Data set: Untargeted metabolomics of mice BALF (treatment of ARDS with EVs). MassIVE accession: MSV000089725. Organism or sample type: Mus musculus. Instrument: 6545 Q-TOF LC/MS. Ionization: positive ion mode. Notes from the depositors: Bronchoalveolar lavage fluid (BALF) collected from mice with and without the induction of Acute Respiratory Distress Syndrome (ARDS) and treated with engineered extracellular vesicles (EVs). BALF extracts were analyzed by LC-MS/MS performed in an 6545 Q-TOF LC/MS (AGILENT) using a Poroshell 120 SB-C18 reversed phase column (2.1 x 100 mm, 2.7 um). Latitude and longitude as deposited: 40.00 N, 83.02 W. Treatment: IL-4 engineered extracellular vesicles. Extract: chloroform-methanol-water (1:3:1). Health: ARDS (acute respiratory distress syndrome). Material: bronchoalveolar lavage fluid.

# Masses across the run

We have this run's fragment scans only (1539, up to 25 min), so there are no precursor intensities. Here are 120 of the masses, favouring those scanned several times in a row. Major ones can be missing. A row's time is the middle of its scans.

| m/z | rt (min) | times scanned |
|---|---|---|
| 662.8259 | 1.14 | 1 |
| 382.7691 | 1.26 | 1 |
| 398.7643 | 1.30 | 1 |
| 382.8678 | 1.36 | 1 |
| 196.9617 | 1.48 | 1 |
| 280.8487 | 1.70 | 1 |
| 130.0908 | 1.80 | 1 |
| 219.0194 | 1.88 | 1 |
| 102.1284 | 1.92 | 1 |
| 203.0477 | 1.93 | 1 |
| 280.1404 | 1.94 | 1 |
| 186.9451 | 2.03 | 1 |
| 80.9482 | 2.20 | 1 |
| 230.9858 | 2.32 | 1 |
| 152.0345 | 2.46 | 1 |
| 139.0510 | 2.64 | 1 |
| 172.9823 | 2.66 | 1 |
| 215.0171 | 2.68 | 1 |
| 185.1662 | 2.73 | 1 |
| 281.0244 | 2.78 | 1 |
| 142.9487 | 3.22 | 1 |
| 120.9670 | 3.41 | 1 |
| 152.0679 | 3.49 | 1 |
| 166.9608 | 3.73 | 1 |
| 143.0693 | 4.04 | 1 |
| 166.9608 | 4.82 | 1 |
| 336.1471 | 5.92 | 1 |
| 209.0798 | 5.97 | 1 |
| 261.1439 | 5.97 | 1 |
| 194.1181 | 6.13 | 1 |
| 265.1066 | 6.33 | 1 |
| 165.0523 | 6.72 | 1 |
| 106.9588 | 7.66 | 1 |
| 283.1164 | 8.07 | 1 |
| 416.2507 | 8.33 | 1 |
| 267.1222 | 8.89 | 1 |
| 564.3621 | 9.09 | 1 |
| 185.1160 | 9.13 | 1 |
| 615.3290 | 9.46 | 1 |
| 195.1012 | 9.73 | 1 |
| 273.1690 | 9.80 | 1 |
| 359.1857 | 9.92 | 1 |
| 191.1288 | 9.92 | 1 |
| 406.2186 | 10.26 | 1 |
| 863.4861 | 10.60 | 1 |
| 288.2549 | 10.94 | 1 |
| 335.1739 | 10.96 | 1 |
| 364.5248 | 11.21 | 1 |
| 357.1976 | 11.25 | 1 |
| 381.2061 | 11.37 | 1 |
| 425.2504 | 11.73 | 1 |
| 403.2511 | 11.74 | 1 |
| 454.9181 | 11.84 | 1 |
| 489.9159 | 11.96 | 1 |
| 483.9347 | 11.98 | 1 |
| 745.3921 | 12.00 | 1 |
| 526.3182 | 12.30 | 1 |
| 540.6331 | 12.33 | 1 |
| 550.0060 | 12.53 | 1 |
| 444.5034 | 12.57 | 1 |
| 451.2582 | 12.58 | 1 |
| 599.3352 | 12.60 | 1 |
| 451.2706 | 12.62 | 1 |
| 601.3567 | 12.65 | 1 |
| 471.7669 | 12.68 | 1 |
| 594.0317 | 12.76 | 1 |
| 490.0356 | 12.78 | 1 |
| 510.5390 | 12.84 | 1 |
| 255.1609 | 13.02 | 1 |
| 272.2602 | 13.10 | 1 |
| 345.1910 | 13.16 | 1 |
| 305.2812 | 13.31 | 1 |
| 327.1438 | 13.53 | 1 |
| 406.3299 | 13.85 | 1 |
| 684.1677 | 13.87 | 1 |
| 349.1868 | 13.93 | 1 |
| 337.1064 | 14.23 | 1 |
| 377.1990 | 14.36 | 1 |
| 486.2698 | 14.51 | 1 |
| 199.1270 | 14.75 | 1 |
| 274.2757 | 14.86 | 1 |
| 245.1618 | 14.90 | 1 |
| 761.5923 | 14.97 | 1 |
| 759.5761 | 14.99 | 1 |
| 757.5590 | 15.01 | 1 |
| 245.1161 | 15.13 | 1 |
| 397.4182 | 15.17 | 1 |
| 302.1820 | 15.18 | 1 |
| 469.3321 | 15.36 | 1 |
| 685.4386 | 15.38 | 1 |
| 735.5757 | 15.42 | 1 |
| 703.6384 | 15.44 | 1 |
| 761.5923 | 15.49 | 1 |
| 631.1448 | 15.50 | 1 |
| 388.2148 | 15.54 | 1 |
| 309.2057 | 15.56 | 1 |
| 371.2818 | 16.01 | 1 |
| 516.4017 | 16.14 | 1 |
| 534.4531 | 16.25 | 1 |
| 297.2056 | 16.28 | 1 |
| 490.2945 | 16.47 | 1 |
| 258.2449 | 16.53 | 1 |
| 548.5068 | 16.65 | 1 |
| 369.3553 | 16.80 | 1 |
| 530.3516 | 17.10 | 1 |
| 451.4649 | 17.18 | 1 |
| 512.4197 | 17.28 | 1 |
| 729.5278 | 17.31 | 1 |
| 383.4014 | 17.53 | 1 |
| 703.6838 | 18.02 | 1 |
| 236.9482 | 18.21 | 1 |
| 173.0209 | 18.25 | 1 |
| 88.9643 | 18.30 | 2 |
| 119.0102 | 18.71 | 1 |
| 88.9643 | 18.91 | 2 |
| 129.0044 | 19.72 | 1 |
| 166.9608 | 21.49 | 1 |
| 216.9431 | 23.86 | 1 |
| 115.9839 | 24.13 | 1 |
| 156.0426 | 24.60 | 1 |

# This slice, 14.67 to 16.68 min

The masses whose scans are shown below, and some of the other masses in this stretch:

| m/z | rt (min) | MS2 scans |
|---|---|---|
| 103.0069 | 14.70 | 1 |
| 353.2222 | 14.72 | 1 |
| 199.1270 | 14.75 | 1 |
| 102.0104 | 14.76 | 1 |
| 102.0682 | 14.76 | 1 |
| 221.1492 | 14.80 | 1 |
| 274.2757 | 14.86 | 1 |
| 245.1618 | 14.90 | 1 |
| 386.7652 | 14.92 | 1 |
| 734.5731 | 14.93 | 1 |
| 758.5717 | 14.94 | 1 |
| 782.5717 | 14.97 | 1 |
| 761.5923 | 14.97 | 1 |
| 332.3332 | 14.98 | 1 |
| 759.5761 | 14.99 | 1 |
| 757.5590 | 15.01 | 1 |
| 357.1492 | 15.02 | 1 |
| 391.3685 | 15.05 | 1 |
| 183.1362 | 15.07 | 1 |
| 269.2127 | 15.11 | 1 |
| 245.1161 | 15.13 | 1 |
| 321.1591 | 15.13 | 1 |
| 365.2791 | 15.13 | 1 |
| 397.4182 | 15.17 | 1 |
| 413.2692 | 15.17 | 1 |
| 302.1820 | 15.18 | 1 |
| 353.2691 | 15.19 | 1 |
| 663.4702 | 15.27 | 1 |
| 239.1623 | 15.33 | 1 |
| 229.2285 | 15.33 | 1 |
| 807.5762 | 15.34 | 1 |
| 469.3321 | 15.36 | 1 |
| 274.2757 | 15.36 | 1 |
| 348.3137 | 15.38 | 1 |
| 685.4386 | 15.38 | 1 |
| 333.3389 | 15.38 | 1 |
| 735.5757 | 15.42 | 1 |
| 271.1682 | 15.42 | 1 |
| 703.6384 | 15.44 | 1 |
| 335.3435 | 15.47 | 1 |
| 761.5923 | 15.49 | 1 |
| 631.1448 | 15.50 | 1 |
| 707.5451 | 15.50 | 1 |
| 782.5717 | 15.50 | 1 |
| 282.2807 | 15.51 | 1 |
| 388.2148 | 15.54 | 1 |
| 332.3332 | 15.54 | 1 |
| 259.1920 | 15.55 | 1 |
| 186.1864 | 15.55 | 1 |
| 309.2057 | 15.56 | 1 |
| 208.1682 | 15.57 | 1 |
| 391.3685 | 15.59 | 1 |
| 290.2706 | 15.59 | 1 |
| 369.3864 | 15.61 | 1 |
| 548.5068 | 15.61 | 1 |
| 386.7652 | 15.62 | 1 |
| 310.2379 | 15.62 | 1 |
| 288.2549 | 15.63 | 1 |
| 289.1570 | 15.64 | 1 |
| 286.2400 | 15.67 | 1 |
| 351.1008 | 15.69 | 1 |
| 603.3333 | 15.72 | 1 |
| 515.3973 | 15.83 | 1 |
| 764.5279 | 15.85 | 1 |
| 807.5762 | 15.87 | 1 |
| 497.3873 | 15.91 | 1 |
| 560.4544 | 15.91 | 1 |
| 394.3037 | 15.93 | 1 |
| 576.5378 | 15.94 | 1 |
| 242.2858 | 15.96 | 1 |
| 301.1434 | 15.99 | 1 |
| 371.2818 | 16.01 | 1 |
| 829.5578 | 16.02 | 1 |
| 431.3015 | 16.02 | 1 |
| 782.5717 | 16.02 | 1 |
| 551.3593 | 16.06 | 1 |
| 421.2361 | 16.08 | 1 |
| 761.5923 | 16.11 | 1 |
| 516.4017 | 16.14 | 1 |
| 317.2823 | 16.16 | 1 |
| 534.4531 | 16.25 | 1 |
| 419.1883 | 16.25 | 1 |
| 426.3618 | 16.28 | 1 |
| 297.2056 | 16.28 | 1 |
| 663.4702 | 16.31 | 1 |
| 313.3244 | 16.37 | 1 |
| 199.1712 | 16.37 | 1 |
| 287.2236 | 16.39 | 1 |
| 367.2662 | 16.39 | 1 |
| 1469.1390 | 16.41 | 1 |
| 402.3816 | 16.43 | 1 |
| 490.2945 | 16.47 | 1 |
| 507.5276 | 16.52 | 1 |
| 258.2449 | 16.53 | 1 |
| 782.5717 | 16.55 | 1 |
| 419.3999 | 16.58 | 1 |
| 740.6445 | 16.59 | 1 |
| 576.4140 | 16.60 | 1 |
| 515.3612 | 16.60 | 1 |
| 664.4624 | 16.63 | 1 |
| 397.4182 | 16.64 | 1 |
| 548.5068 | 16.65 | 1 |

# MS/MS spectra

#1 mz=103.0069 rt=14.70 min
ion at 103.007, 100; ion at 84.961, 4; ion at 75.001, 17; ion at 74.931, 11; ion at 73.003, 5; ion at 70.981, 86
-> Likely inorganic or metal-containing ion.

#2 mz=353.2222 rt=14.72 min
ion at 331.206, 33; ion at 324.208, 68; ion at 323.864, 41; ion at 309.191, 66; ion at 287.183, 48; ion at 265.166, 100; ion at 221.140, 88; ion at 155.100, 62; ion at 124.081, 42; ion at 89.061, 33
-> No formula scored well. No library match.

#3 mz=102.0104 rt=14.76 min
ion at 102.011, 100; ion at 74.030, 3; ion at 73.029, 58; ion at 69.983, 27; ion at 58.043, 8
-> Precursor loses CH4O to 69.983. No formula scored well. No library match.

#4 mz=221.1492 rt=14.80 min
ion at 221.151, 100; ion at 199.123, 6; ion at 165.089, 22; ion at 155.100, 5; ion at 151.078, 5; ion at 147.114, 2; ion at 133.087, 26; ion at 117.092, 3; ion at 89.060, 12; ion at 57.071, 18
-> No formula scored well. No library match.

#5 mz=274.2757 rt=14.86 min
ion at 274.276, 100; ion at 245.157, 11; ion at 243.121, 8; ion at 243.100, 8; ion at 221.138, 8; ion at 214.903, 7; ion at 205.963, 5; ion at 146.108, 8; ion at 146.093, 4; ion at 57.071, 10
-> Ion formula probably C16H36NO2+.

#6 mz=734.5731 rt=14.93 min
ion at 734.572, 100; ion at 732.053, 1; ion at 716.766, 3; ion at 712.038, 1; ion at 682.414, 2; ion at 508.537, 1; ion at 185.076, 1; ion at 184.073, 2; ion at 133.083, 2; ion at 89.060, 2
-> Ion formula probably C40H81NO8P+.

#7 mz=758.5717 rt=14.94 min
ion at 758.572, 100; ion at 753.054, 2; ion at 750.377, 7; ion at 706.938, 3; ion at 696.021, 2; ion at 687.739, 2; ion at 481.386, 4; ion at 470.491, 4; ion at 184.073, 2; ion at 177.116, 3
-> Ion formula C42H81NO8P+; adduct and structure open.

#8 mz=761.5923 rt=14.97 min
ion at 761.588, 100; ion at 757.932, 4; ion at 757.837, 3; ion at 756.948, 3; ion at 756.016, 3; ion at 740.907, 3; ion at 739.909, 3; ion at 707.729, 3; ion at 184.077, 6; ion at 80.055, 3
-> Ion formula probably C42H83NO8P+. What was isolated is the M+1 isotope of that ion.

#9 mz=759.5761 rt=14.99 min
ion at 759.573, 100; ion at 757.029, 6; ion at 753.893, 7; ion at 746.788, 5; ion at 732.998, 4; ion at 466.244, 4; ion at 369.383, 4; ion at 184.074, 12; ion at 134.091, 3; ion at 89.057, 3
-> Ion formula C42H81NO8P+; adduct and structure open. What was isolated is the M+1 isotope of that ion.

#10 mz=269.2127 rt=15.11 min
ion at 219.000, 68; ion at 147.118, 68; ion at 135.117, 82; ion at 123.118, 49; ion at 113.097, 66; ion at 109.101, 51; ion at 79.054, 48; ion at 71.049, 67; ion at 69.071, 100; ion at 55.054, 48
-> Ion formula C16H29O3+; adduct and structure open.

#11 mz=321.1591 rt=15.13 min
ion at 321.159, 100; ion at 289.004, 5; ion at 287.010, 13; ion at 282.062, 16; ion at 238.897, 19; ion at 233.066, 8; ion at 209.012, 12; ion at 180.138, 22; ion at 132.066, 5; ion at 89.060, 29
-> Precursor loses C2H8NO4P to 180.138. No formula scored well. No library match.

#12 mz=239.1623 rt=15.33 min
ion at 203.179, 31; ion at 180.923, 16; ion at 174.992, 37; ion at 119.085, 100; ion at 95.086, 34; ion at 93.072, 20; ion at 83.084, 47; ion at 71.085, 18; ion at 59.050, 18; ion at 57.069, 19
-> No formula scored well. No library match.

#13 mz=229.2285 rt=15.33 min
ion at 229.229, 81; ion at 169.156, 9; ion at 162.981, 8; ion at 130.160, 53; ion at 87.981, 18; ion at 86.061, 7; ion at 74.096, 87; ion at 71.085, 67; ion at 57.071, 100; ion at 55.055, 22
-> C13H29N2O+; most likely C13H28N2O as [M+H]+. No structure assigned. Likely class: Organic carbonic acids and derivatives.
Structure candidates for C13H28N2O [M+H]+, most likely first:
  1-butyl-3-octylurea, CCCCCCCCNC(=O)NCCCC, p=0.48
  something else, p=0.52

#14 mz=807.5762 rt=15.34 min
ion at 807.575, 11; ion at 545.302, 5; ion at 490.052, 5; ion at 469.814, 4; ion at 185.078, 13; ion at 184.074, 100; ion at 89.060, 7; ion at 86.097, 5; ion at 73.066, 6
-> A weak lead: PC 38:6, C46H80NO8P, [M+H]+. What was isolated is the M+1 isotope of that ion.

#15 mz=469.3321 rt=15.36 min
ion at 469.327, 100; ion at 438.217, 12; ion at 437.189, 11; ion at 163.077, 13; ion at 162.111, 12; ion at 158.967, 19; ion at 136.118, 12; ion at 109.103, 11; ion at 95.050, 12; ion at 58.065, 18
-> No formula scored well. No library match.

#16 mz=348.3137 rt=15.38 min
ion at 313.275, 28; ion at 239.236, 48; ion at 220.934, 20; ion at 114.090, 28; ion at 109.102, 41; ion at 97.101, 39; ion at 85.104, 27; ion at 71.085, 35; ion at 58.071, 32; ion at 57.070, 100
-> Ion formula probably C19H42NO4+.

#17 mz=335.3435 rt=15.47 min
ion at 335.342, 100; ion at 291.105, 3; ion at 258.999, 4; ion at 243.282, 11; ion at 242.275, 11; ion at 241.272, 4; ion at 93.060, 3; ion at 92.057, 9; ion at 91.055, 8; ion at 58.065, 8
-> No formula scored well. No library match.

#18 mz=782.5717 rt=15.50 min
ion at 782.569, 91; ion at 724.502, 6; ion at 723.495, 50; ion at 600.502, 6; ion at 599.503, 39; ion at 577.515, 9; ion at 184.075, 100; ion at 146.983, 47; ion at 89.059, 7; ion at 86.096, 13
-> Ion formula C42H82NNaO8P+; adduct and structure open. Likely class: Glycerophospholipids.

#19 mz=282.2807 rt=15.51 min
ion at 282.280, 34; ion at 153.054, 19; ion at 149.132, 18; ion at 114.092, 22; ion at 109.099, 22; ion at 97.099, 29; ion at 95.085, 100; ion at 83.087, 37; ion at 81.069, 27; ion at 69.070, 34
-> Ion formula C18H36NO+; adduct and structure open.

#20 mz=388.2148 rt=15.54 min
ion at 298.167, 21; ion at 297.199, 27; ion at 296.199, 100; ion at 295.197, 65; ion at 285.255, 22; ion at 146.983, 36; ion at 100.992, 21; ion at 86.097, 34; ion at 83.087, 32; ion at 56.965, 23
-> No formula scored well. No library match.

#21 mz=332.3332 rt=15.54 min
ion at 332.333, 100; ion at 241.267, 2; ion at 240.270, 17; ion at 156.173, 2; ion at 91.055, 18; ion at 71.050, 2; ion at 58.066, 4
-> [M]+ of C23H42N: Benzyl-dimethyl-tetradecylammonium, CCCCCCCCCCCCCC[N+](C)(C)Cc1ccccc1, or an isomer much like it. Likely class: Benzene and substituted derivatives.

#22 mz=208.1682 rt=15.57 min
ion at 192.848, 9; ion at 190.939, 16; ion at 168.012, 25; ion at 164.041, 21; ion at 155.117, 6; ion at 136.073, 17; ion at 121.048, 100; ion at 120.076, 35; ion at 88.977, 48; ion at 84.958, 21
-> Ion formula C11H23NNaO+; adduct and structure open. Another ion of the same compound would help confirm this. Some main peaks are unassigned, so the spectrum may be mixed.

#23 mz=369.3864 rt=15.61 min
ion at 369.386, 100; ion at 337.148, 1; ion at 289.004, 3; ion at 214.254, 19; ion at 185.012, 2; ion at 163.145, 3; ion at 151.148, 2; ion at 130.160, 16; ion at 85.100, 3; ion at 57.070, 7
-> C23H49N2O+; most likely C23H48N2O as [M+H]+. No structure assigned. Likely class: Organic carbonic acids and derivatives.
Structure candidates for C23H48N2O [M+H]+, most likely first:
  1-octyl-3-tetradecylurea, CCCCCCCCCCCCCCNC(=O)NCCCCCCCC, p=0.58
  something else, p=0.42

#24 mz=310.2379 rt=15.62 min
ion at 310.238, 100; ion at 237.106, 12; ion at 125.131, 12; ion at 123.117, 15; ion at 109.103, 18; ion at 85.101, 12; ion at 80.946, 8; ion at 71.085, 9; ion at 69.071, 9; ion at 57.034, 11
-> Ion formula probably C18H32NO3+. Another ion of the same compound would help confirm this.

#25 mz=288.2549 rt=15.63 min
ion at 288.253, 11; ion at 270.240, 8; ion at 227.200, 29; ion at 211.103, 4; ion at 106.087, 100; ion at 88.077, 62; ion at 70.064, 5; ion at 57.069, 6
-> Lauryl diethanolamide, C16H33NO3, [M+H]+, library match (level 2). SMILES CCCCCCCCCCCC(=O)N(CCO)CCO Branching and double-bond position are not determined by this spectrum.

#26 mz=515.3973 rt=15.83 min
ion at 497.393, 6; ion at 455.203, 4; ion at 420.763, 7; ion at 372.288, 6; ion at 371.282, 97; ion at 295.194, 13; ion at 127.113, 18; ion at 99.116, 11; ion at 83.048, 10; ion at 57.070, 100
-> No formula scored well. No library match.

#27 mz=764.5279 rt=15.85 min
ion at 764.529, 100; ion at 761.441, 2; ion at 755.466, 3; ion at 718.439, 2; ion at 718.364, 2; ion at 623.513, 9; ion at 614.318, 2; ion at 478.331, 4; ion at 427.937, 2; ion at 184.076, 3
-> Ion formula probably C43H75NO8P+.

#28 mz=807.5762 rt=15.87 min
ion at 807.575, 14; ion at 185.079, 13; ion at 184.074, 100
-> A weak lead: PC 38:6, C46H80NO8P, [M+H]+. What was isolated is the M+1 isotope of that ion.

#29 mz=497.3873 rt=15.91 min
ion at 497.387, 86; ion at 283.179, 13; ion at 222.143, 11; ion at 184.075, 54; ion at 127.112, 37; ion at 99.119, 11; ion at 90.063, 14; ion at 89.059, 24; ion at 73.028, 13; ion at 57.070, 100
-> No formula scored well. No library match.

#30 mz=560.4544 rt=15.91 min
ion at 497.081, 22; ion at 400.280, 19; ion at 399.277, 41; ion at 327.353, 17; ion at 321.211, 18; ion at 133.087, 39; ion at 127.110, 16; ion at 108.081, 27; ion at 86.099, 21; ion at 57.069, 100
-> No formula scored well. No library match.

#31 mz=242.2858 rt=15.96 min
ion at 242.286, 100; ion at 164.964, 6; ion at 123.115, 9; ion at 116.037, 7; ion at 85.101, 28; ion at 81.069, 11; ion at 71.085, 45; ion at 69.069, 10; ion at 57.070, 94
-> Ion formula C16H36N+; adduct and structure open. Likely class: Organonitrogen compounds.

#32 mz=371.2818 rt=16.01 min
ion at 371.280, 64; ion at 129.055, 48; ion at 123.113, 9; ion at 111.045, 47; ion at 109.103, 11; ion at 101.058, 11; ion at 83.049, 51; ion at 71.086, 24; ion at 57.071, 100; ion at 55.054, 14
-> Ion formula probably C21H39O5+.

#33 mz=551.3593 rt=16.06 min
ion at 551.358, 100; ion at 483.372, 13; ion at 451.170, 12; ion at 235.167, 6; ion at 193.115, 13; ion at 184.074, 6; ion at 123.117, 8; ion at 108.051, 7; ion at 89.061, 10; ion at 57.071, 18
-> No formula scored well. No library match.

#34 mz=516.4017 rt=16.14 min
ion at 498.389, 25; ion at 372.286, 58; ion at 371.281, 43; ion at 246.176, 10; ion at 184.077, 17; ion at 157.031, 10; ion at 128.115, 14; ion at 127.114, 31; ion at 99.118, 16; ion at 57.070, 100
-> Precursor loses H2O to 498.389. Tentative formulas, best first: C27H54N3O6+, score 0.41. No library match.

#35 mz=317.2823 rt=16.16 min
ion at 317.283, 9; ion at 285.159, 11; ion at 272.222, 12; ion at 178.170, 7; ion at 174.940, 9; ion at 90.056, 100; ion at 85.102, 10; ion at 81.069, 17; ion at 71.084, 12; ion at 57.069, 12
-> Tentative formulas, best first: C17H37N2O3+, score 0.13. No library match.

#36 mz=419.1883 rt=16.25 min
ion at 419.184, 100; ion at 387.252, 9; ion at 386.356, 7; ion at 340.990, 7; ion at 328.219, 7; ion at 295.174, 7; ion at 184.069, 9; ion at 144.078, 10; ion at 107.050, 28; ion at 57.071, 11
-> No formula scored well. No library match.

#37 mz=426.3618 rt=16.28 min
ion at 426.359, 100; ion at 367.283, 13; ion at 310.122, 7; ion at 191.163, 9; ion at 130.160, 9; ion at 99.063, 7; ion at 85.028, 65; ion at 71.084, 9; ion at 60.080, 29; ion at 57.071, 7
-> Level 3: CAR 18:1 | C25H47NO4 | [M+H]+. Double-bond position and branching are not determined.

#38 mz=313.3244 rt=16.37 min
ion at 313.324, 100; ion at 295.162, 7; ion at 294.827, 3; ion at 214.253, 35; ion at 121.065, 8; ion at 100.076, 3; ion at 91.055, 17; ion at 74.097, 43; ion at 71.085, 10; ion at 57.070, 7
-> C19H41N2O+; most likely C19H40N2O as [M+H]+. No structure assigned. Likely class: Organic carbonic acids and derivatives.

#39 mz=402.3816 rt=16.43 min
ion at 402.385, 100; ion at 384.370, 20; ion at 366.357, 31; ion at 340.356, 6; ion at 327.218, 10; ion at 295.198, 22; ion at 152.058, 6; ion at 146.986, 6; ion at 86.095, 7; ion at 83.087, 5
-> Precursor loses H2O to 384.370. No formula scored well. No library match.

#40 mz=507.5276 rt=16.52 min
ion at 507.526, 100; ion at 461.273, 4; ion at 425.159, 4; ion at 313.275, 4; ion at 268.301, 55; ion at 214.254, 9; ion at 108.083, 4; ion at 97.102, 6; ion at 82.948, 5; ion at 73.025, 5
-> Ion formula probably C33H67N2O+.

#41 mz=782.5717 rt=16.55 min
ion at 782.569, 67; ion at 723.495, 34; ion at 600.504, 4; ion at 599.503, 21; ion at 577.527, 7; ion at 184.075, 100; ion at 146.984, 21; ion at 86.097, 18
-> Ion formula C42H82NNaO8P+; adduct and structure open. Likely class: Glycerophospholipids.

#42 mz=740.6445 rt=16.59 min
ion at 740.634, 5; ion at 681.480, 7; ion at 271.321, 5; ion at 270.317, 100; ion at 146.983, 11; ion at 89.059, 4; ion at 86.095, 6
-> Ion formula probably C44H86NO7+.

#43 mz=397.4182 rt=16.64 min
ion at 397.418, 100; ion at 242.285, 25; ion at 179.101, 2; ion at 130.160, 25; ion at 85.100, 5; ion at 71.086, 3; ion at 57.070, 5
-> C25H53N2O+; most likely C25H52N2O as [M+H]+. No structure assigned. Likely class: Organic carbonic acids and derivatives.
Structure candidates for C25H52N2O [M+H]+, most likely first:
  CCCCCCCCCCCCCCCCNC(=O)NCCCCCCCC (in silico), p=0.21
  1,1,3-tris(2-ethylhexyl)urea, CCCCC(CC)CNC(=O)N(CC(CC)CCCC)CC(CC)CCCC, p=0.04
  something else, p=0.75

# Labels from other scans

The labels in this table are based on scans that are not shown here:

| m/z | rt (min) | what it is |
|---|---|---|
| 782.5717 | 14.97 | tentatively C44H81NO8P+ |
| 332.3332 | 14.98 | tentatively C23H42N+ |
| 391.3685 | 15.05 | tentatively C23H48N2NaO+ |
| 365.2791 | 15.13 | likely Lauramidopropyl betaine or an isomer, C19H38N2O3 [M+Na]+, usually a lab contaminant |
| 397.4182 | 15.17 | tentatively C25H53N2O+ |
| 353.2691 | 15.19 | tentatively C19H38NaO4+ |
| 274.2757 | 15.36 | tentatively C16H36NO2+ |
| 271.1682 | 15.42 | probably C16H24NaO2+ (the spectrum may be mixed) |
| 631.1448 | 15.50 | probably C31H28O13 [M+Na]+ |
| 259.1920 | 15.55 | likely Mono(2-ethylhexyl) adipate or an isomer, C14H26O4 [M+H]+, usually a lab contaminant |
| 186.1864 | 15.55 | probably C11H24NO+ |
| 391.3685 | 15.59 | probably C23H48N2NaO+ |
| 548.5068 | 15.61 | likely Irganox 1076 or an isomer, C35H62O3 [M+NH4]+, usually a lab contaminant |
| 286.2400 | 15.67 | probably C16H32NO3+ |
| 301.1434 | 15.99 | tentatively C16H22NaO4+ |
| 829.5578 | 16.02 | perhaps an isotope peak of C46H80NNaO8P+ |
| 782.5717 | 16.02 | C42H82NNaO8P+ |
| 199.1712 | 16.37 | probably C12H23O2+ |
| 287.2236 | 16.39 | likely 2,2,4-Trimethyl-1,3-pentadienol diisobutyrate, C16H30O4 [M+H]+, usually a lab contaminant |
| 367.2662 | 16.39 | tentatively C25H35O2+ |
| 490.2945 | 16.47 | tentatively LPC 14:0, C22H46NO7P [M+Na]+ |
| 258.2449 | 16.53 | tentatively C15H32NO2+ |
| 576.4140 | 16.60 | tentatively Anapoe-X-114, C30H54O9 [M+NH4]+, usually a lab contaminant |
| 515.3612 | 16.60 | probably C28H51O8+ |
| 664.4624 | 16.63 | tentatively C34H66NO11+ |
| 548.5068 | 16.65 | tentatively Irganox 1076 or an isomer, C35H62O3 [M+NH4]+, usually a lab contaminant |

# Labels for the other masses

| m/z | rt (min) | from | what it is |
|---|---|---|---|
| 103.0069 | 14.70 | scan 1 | probably an inorganic or metal-containing ion |
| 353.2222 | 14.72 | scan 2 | unlabelled |
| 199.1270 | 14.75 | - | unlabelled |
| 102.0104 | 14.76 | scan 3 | unlabelled |
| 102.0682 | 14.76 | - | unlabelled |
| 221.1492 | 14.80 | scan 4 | unlabelled |
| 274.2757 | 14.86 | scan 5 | tentatively C16H36NO2+ |
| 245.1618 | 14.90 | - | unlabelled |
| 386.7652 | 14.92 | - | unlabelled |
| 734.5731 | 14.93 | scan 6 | tentatively C40H81NO8P+ |
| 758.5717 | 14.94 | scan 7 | probably C42H81NO8P+ |
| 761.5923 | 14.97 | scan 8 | perhaps an isotope peak of C42H83NO8P+ |
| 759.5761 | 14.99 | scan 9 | perhaps an isotope peak of C42H81NO8P+ |
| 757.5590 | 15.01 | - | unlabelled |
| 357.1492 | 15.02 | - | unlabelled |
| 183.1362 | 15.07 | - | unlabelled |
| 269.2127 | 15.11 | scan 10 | C16H29O3+ |
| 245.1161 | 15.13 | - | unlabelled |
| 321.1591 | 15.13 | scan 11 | unlabelled |
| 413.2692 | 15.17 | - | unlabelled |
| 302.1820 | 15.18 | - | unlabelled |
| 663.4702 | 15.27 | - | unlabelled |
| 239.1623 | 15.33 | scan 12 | unlabelled |
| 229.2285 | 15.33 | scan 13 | probably C13H28N2O [M+H]+ |
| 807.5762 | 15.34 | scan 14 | perhaps an isotope peak of C46H81NO8P+ |
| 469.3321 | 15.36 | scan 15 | unlabelled |
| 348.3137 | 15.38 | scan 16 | tentatively C19H42NO4+ |
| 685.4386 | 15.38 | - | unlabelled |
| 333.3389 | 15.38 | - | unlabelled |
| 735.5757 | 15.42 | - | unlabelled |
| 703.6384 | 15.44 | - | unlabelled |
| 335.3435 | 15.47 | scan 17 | unlabelled |
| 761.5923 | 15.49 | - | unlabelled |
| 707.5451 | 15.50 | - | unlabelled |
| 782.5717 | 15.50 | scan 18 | C42H82NNaO8P+ |
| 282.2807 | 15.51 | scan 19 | C18H36NO+ |
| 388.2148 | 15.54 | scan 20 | unlabelled |
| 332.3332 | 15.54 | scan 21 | Benzyl-dimethyl-tetradecylammonium or an isomer, C23H42N [M]+, usually a lab contaminant |
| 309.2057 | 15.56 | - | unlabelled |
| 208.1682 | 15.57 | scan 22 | probably C11H23NNaO+ (the spectrum may be mixed) |
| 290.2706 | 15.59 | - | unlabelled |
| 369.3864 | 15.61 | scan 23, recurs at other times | probably C23H48N2O [M+H]+ (perhaps background, or a peak's tail) |
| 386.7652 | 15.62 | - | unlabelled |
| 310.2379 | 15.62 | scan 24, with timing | tentatively C18H32NO3+, though it may just be [M+Na]+ of the molecule that gives 288.2549 (putatively Lauryl diethanolamide or an isomer), usually a lab contaminant |
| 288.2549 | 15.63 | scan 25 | putatively Lauryl diethanolamide or an isomer, C16H33NO3 [M+H]+, usually a lab contaminant |
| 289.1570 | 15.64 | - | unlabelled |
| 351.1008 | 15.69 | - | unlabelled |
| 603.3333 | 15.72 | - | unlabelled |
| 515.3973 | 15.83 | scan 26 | unlabelled |
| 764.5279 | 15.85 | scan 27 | tentatively C43H75NO8P+ |
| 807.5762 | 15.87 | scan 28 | perhaps an isotope peak of C46H81NO8P+ |
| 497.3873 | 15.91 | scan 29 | unlabelled |
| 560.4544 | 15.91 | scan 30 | unlabelled |
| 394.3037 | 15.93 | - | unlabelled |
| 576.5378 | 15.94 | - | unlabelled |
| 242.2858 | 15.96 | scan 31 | C16H36N+ |
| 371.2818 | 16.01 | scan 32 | tentatively C21H39O5+ |
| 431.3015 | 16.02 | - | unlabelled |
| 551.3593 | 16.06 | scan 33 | unlabelled |
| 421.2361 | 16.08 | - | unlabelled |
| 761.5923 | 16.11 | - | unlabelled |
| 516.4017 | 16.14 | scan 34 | unlabelled |
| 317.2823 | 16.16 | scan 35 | unlabelled |
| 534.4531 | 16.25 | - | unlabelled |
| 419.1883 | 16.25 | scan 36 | unlabelled |
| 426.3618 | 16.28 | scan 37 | CAR 18:1, C25H47NO4 [M+H]+ |
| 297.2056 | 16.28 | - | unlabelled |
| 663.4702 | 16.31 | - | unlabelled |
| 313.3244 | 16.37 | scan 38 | probably C19H40N2O [M+H]+ |
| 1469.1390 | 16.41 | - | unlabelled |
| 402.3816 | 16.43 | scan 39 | unlabelled |
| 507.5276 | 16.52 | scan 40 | tentatively C33H67N2O+ |
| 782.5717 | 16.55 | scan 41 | C42H82NNaO8P+ |
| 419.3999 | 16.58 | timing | probably [M+Na]+ of the molecule that gives 397.4182 (C25H52N2O) |
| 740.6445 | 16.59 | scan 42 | tentatively C44H86NO7+ |
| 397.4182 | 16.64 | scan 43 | probably C25H52N2O [M+H]+ |

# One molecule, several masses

- At 16.64 min, 2 masses probably come from one molecule, C25H52N2O: 397.4182 [M+H]+ and 419.3999 [M+Na]+.